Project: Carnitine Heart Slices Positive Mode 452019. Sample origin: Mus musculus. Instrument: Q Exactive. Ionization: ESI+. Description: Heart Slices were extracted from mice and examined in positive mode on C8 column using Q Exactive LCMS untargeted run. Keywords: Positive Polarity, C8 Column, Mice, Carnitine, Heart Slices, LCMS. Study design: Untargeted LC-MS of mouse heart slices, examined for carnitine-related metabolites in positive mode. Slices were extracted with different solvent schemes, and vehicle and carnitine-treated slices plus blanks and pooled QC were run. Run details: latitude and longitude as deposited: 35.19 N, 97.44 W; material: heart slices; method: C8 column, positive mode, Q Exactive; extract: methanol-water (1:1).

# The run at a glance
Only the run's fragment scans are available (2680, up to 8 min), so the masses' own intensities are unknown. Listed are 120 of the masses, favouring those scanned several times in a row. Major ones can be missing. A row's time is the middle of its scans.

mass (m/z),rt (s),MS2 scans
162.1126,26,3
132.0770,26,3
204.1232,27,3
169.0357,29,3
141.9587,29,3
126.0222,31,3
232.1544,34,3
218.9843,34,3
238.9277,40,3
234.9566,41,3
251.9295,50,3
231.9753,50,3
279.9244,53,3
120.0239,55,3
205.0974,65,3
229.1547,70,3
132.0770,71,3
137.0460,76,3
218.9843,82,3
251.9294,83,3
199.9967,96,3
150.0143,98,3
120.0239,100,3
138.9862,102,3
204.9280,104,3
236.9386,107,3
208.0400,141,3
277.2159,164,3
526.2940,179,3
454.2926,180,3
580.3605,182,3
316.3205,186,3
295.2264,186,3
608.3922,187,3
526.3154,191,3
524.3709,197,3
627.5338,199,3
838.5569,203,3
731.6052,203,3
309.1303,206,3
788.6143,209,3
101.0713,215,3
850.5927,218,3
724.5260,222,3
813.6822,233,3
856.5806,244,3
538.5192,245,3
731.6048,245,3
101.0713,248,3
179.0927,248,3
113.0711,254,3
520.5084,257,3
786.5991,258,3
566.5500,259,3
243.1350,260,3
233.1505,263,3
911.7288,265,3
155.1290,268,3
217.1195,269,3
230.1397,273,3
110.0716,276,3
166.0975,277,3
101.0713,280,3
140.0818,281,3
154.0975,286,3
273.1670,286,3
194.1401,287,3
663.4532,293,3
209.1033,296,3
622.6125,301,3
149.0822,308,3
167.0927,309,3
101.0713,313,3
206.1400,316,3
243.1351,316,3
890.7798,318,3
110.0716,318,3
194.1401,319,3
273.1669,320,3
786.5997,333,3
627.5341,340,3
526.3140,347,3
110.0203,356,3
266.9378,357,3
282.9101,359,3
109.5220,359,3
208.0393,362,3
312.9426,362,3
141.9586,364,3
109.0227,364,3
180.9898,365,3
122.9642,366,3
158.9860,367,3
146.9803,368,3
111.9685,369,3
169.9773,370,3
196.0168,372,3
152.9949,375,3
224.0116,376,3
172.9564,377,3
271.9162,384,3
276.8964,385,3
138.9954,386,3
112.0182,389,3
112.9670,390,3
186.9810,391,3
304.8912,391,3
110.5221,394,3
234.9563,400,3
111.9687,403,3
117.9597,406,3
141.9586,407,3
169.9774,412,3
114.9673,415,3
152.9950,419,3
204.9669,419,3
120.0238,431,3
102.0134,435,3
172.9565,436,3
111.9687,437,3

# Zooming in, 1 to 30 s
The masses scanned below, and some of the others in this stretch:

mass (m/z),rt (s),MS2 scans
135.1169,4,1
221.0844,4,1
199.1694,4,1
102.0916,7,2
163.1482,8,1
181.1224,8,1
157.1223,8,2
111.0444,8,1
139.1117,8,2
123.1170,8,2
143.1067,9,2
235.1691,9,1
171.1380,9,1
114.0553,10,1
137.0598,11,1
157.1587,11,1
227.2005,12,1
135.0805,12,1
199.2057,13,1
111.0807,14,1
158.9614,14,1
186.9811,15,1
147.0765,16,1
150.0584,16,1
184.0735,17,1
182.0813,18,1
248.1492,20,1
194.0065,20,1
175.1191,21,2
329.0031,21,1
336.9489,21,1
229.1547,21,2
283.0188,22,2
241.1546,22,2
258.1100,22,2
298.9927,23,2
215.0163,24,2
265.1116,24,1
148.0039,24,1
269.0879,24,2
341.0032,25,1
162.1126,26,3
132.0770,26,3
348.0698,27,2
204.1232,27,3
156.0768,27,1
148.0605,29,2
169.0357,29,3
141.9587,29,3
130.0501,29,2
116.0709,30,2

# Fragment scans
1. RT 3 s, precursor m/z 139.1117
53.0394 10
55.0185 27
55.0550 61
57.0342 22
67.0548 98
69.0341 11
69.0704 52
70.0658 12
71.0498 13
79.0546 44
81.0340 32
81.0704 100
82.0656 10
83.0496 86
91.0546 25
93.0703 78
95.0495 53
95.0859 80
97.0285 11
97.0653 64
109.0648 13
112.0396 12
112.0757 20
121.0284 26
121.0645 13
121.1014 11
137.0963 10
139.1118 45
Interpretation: Neutral losses: C3H6 to 97.0653, C2H6O to 93.0703, C4H8 to 83.0496, C5H8 to 71.0498. By mass alone: 121.1014 C9H13+, 97.0653 C6H9O+, 95.0859 C7H11+, 95.0495 C6H7O+, 93.0703 C7H9+, 83.0496 C5H7O+, 82.0656 C5H8N+, 81.0704 C6H9+, 81.0340 C5H5O+, 79.0546 C6H7+, 71.0498 C4H7O+, 70.0658 C4H8N+, 69.0704 C5H9+, 69.0341 C4H5O+, 67.0548 C5H7+, 57.0342 C3H5O+, 55.0550 C4H7+, 55.0185 C3H3O+, 53.0394 C4H5+.

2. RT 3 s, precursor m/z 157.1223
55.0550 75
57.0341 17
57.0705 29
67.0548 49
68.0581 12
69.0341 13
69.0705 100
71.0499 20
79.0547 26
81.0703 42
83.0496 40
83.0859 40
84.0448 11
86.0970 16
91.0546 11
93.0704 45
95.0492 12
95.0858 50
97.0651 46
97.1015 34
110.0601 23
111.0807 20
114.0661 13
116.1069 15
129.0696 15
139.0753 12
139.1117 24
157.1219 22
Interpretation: Neutral losses: H2O to 139.1117, C2H6O to 111.0807, C2H4O2 to 97.1015. By mass alone: 114.0661 C4H8N3O+, 111.0807 C7H11O+, 97.1015 C7H13+, 97.0651 C6H9O+, 95.0858 C7H11+, 86.0970 C5H12N+, 84.0448 C4H6NO+, 83.0859 C6H11+, 83.0496 C5H7O+, 81.0703 C6H9+, 71.0499 C4H7O+, 69.0705 C5H9+, 69.0341 C4H5O+, 67.0548 C5H7+, 57.0705 C4H9+, 57.0341 C3H5O+, 55.0550 C4H7+. Commonly read as 86.0970 (leucine or isoleucine immonium), though other structures fit.

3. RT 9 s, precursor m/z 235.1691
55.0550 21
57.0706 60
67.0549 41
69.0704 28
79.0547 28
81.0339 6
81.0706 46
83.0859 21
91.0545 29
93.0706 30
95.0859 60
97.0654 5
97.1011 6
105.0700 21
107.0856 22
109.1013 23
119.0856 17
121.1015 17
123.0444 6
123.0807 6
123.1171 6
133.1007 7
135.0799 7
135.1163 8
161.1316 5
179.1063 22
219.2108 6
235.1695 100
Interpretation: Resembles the [M+H]+ spectrum of b-Caryophyllene oxide (C=C1CCC2OC2(C)CCC2C1CC2(C)C, m/z 221.1900); the precursor differs by +O -H2. Formula C15H22O2, [M+H]+. Reads as CH2 oxidized to a carbonyl. The link is tentative.
Assigned peaks: 55.0550 = C4H7+ | 57.0706 = C4H9+ | 67.0549 = C5H7+ | 69.0704 = C5H9+ | 79.0547 = C6H7+ | 81.0339 = C5H5O+ | 81.0706 = C6H9+ | 83.0859 = C6H11+ | 91.0545 = C7H7+ | 93.0706 = C7H9+ | 95.0859 = C7H11+ | 97.0654 = C6H9O+ | 97.1011 = C7H13+ | 105.0700 = C8H9+ | 107.0856 = C8H11+ | 109.1013 = C8H13+ | 119.0856 = C9H11+ | 121.1015 = C9H13+ | 123.0444 = C7H7O2+ | 123.0807 = C8H11O+ | 123.1171 = C9H15+ | 133.1007 = C10H13+ | 135.0799 = C9H11O+ | 179.1063 = C11H15O2+ | 235.1695 = C15H23O2+ (precursor)

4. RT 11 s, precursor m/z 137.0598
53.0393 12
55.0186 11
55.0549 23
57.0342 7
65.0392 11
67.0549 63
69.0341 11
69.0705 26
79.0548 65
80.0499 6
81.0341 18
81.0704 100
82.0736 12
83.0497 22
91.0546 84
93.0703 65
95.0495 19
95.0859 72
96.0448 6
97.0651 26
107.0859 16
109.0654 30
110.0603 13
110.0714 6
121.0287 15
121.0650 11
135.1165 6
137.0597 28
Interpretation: Ion formula C8H9O2+; adduct and structure open.
Assigned peaks: 53.0393 = C4H5+ | 55.0186 = C3H3O+ | 55.0549 = C4H7+ | 57.0342 = C3H5O+ | 65.0392 = C5H5+ | 67.0549 = C5H7+ | 69.0341 = C4H5O+ | 79.0548 = C6H7+ | 81.0341 = C5H5O+ | 81.0704 = C6H9+ | 83.0497 = C5H7O+ | 91.0546 = C7H7+ | 93.0703 = C7H9+ | 95.0495 = C6H7O+ | 109.0654 = C7H9O+ | 121.0287 = C7H5O2+ | 137.0597 = C8H9O2+ (precursor)

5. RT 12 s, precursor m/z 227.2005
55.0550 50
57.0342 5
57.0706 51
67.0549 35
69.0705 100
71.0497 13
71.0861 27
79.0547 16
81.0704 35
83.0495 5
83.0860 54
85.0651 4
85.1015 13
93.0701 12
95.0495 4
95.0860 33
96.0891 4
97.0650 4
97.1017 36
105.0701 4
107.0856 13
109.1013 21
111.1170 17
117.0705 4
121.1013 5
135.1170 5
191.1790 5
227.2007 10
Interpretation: Ion formula C14H27O2+; adduct and structure open.
Assigned peaks: 55.0550 = C4H7+ | 57.0342 = C3H5O+ | 57.0706 = C4H9+ | 67.0549 = C5H7+ | 69.0705 = C5H9+ | 71.0497 = C4H7O+ | 71.0861 = C5H11+ | 79.0547 = C6H7+ | 81.0704 = C6H9+ | 83.0495 = C5H7O+ | 83.0860 = C6H11+ | 85.0651 = C5H9O+ | 85.1015 = C6H13+ | 93.0701 = C7H9+ | 95.0860 = C7H11+ | 97.0650 = C6H9O+ | 97.1017 = C7H13+ | 107.0856 = C8H11+ | 109.1013 = C8H13+ | 111.1170 = C8H15+ | 121.1013 = C9H13+ | 227.2007 = C14H27O2+ (precursor)

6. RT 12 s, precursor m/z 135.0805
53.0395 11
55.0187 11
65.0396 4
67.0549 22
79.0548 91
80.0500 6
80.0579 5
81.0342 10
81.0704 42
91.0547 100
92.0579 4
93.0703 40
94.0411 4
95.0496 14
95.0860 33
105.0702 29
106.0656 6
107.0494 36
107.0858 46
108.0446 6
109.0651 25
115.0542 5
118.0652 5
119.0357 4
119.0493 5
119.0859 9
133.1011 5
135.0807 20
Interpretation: Ion formula C9H11O+; adduct and structure open.
Possible structures for C9H10O [M+H]+ (probability): 0.12 Cinnamic alcohol, OCC=Cc1ccccc1 | 0.04 2-penta-1,3-dienylfuran, CC=CC=Cc1ccco1 | 0.04 Chavicol, C=CCc1ccc(O)cc1 | 0.80 none of these
Assigned peaks: 53.0395 = C4H5+ | 55.0187 = C3H3O+ | 67.0549 = C5H7+ | 79.0548 = C6H7+ | 81.0342 = C5H5O+ | 81.0704 = C6H9+ | 91.0547 = C7H7+ | 93.0703 = C7H9+ | 95.0496 = C6H7O+ | 105.0702 = C8H9+ | 107.0494 = C7H7O+ | 107.0858 = C8H11+ | 109.0651 = C7H9O+ | 119.0493 = C8H7O+ | 135.0807 = C9H11O+ (precursor)

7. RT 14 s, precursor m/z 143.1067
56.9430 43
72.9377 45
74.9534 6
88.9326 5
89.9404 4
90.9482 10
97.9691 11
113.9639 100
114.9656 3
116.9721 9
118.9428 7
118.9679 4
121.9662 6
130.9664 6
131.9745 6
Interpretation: Reads as inorganic or metal-containing ion.

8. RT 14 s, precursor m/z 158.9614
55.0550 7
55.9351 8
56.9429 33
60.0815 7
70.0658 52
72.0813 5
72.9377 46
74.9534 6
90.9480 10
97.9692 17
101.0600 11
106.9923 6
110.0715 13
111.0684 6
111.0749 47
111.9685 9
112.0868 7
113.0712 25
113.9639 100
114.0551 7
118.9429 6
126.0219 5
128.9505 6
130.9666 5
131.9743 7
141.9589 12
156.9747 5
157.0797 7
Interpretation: Reads as salt cluster ion. This scan alone may not settle the call.

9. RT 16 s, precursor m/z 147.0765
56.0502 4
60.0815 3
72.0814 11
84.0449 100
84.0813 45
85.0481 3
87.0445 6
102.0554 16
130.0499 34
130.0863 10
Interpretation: [M+H]+ of C5H10N2O3, probably Glutamine, NC(=O)CCC(N)C(=O)O.
Possible structures for C5H10N2O3 [M+H]+ (probability): 0.89 Glutamine, NC(=O)CCC(N)C(=O)O | 0.11 none of these
Assigned peaks: 72.0814 = C4H10N+ | 84.0449 = C4H6NO+ | 87.0445 = C4H7O2+ | 102.0554 = C4H8NO2+ | 130.0499 = C5H8NO3+

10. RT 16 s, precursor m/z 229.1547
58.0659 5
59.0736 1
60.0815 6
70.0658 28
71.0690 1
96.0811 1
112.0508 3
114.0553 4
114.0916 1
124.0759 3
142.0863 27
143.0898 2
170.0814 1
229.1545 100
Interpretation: [M]+ of C11H21N2O3; best candidate, uncertain: Tmap, CC(C(=O)N1CCCC1C(=O)[O-])[N+](C)(C)C. Class: Carboxylic acids and derivatives.
Possible structures for C11H20N2O3 [M]+ (probability): 0.70 Tmap, CC(C(=O)N1CCCC1C(=O)[O-])[N+](C)(C)C | 0.30 none of these
Assigned peaks: 58.0659 = C3H8N+ | 60.0815 = C3H10N+ | 70.0658 = C4H8N+ | 114.0553 = C5H8NO2+ | 114.0916 = C6H12NO+ | 124.0759 = C7H10NO+ | 142.0863 = C7H12NO2+ | 170.0814 = C8H12NO3+ | 229.1545 = C11H21N2O3+ (precursor)

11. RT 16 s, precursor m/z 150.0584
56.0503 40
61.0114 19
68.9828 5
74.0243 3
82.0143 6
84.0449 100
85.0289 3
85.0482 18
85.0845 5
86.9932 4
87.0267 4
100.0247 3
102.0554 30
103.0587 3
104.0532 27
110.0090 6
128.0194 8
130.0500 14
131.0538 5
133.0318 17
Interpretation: Ion formula C5H12NO2S+; adduct and structure open. Class: Carboxylic acids and derivatives.
Assigned peaks: 56.0503 = C3H6N+ | 61.0114 = C2H5S+ | 84.0449 = C4H6NO+ | 87.0267 = C4H7S+ | 102.0554 = C4H8NO2+ | 104.0532 = C4H10NS+ | 133.0318 = C5H9O2S+

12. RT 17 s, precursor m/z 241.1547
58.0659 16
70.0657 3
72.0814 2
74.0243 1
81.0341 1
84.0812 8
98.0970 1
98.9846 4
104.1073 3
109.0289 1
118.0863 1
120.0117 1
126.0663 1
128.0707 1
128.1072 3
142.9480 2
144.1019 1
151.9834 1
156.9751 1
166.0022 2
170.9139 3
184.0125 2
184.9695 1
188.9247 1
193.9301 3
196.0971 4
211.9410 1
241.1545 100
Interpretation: Best ion formula, uncertain: C12H21N2O3+. This scan alone may not settle the call.
Assigned peaks: 58.0659 = C3H8N+ | 70.0657 = C4H8N+ | 72.0814 = C4H10N+ | 74.0243 = C2H4NO2+ | 81.0341 = C5H5O+ | 84.0812 = C5H10N+ | 98.0970 = C6H12N+ | 104.1073 = C5H14NO+ | 109.0289 = C6H5O2+ | 118.0863 = C5H12NO2+ | 128.0707 = C6H10NO2+ | 128.1072 = C7H14NO+ | 144.1019 = C7H14NO2+ | 196.0971 = C10H14NO3+ | 241.1545 = C12H21N2O3+ (precursor)

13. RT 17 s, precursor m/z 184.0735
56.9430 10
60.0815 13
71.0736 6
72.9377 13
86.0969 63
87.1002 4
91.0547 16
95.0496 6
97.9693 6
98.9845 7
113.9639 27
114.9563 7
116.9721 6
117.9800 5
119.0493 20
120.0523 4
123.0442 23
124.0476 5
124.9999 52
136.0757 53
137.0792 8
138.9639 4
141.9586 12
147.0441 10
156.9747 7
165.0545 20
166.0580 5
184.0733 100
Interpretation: Ion formula C5H15NO4P+; adduct and structure open.
Assigned peaks: 60.0815 = C3H10N+ | 86.0969 = C5H12N+ | 98.9845 = H4O4P+ | 124.9999 = C2H6O4P+ | 184.0733 = C5H15NO4P+ (precursor)

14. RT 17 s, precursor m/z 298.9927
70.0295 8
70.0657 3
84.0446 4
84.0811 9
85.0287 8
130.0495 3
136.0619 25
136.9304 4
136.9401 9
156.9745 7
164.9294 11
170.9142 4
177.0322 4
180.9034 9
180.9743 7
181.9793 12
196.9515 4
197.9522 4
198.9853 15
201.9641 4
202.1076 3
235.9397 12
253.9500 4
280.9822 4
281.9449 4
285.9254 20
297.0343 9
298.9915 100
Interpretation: Reads as inorganic or metal-containing ion.

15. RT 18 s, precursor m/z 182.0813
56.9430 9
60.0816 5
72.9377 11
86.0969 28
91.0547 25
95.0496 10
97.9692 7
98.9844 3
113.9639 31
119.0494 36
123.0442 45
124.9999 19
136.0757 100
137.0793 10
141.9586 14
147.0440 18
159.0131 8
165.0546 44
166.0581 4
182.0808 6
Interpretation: [M+H]+ of C9H11NO3. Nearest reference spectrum Tyrosine, c1cc(CC(N)C(=O)O)ccc1O; the fit is partial, so an isomer is as likely. Class: Organic acids and derivatives > Carboxylic acids and derivatives.
Assigned peaks: 91.0547 = C7H7+ | 95.0496 = C6H7O+ | 119.0494 = C8H7O+ | 123.0442 = C7H7O2+ | 136.0757 = C8H10NO+ | 147.0440 = C9H7O2+ | 165.0546 = C9H9O3+ | 182.0808 = C9H12NO3+ (precursor)

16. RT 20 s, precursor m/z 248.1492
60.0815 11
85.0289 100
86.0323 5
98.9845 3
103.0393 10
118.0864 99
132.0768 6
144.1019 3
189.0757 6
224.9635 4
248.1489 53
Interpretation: acylcarnitine; CAR 4:0;O; C11H21NO5; [M+H]+.
Assigned peaks: 60.0815 = C3H10N+ | 85.0289 = C4H5O2+ | 103.0393 = C4H7O3+ | 118.0864 = C5H12NO2+ | 189.0757 = C8H13O5+ | 248.1489 = C11H22NO5+ (precursor)

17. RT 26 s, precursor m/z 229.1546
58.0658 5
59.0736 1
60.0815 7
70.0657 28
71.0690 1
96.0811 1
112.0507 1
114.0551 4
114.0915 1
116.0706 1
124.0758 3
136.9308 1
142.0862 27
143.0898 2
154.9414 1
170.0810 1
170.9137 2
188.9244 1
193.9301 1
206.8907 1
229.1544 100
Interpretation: [M]+ of C11H21N2O3; best candidate, uncertain: Tmap, CC(C(=O)N1CCCC1C(=O)[O-])[N+](C)(C)C. Class: Carboxylic acids and derivatives.
Possible structures for C11H20N2O3 [M]+ (probability): 0.70 Tmap, CC(C(=O)N1CCCC1C(=O)[O-])[N+](C)(C)C | 0.30 none of these
Assigned peaks: 58.0658 = C3H8N+ | 60.0815 = C3H10N+ | 70.0657 = C4H8N+ | 114.0551 = C5H8NO2+ | 124.0758 = C7H10NO+ | 142.0862 = C7H12NO2+ | 170.0810 = C8H12NO3+ | 229.1544 = C11H21N2O3+ (precursor)

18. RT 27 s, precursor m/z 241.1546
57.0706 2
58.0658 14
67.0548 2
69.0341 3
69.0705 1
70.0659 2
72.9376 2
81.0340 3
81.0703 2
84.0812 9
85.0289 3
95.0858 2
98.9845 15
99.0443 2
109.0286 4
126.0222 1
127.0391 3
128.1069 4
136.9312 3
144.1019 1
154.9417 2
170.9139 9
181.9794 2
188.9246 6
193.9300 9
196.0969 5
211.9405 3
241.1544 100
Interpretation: Best ion formula, uncertain: C12H21N2O3+. This scan alone may not settle the call.
Assigned peaks: 57.0706 = C4H9+ | 58.0658 = C3H8N+ | 67.0548 = C5H7+ | 69.0341 = C4H5O+ | 69.0705 = C5H9+ | 70.0659 = C4H8N+ | 81.0340 = C5H5O+ | 81.0703 = C6H9+ | 84.0812 = C5H10N+ | 85.0289 = C4H5O2+ | 95.0858 = C7H11+ | 99.0443 = C5H7O2+ | 109.0286 = C6H5O2+ | 127.0391 = C6H7O3+ | 128.1069 = C7H14NO+ | 144.1019 = C7H14NO2+ | 196.0969 = C10H14NO3+ | 241.1544 = C12H21N2O3+ (precursor)

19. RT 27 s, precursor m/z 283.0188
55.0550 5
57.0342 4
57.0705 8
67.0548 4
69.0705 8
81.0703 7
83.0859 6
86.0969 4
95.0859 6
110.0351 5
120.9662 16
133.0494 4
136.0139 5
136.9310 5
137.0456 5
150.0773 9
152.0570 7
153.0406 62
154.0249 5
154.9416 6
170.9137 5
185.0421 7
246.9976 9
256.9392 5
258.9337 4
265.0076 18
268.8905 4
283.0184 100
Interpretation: Ion C6H13NaO9P+, likely [M+Na]+ of C6H13O9P; structure open.
Assigned peaks: 55.0550 = C4H7+ | 57.0342 = C3H5O+ | 57.0705 = C4H9+ | 67.0548 = C5H7+ | 69.0705 = C5H9+ | 133.0494 = C5H9O4+ | 137.0456 = C4H9O5+ | 153.0406 = C4H9O6+ | 185.0421 = C6H10NaO5+ | 283.0184 = C6H13NaO9P+ (precursor)

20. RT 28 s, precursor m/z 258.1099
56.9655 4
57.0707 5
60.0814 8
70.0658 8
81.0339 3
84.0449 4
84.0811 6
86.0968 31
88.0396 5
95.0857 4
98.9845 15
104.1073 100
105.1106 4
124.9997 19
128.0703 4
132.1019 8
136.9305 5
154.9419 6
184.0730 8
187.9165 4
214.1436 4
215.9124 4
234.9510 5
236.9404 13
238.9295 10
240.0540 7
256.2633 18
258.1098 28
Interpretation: Ion formula C8H21NO6P+; adduct and structure open. Class: Glycerophospholipids.
Assigned peaks: 57.0707 = C4H9+ | 60.0814 = C3H10N+ | 70.0658 = C4H8N+ | 84.0811 = C5H10N+ | 86.0968 = C5H12N+ | 88.0396 = C3H6NO2+ | 95.0857 = C7H11+ | 98.9845 = H4O4P+ | 104.1073 = C5H14NO+ | 124.9997 = C2H6O4P+ | 132.1019 = C6H14NO2+ | 184.0730 = C5H15NO4P+ | 258.1098 = C8H21NO6P+ (precursor)

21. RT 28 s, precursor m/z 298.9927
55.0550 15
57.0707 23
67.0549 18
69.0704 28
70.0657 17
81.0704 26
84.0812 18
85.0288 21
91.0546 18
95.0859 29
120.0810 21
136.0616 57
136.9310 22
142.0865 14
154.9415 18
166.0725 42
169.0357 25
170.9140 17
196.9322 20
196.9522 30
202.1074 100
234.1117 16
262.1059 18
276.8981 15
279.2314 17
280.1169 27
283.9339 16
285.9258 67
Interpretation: Comes out with scan 19, and together they fit one molecule, C6H13O9P, as [M+Na]+ there and [M+K]+ here. From this scan alone: By mass alone: 95.0859 C7H11+, 91.0546 C7H7+, 85.0288 C4H5O2+, 84.0812 C5H10N+, 81.0704 C6H9+, 70.0657 C4H8N+, 69.0704 C5H9+, 67.0549 C5H7+, 57.0707 C4H9+, 55.0550 C4H7+. Commonly read as 91.0546 (benzyl or tropylium), 84.0812 (lysine or pipecolate immonium), 70.0657 (proline immonium), though other structures fit.

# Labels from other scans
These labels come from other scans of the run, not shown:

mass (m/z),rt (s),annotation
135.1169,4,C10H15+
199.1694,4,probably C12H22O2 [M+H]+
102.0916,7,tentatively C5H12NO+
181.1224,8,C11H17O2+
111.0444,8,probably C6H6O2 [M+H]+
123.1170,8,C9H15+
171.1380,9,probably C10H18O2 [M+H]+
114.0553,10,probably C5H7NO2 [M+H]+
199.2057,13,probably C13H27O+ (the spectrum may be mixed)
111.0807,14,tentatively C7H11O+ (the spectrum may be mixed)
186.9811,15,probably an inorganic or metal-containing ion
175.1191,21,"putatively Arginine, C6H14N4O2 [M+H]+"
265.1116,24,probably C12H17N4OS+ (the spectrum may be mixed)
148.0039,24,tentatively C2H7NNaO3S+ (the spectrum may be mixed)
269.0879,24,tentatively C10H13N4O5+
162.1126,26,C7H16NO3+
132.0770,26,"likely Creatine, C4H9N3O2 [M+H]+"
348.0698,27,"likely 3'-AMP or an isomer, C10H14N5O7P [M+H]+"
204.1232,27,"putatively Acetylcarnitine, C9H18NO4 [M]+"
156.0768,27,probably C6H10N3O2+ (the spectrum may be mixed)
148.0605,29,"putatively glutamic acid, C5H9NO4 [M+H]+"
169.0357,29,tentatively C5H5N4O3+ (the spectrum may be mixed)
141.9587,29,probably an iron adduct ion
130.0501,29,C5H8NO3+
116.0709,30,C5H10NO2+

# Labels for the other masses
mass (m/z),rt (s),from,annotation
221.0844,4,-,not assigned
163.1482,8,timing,probably [M+H-2H2O]+ of the molecule that gives 199.1694 (C12H22O2)
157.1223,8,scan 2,not assigned
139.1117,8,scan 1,not assigned
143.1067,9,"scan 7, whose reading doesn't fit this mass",not assigned
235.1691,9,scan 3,probably C15H22O2 [M+H]+
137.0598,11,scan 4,C8H9O2+
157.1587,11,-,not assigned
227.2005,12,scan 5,C14H27O2+
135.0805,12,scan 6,C9H11O+
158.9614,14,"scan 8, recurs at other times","probably a salt cluster ion (perhaps background, or a peak's tail)"
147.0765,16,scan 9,"likely Glutamine, C5H10N2O3 [M+H]+"
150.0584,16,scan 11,C5H12NO2S+
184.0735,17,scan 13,C5H15NO4P+
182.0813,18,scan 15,"tentatively Tyrosine or an isomer, C9H11NO3 [M+H]+"
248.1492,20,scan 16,"CAR 4:0;O, C11H21NO5 [M+H]+"
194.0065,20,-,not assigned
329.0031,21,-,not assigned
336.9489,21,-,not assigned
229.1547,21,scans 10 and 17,"tentatively Tmap, C11H21N2O3 [M]+"
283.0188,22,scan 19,probably C6H13O9P [M+Na]+
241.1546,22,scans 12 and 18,tentatively C12H21N2O3+
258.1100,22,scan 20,C8H21NO6P+
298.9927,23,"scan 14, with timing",probably [M+K]+ of the molecule that gives 283.0188 (C6H13O9P)
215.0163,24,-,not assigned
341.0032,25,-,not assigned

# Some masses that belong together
- At 4 s, 2 masses probably come from one molecule, C12H22O2: 199.1694 [M+H]+ and 163.1482 [M+H-2H2O]+.
- At 22 s, 2 masses probably come from one molecule, C6H13O9P: 283.0188 [M+Na]+ and 298.9927 [M+K]+.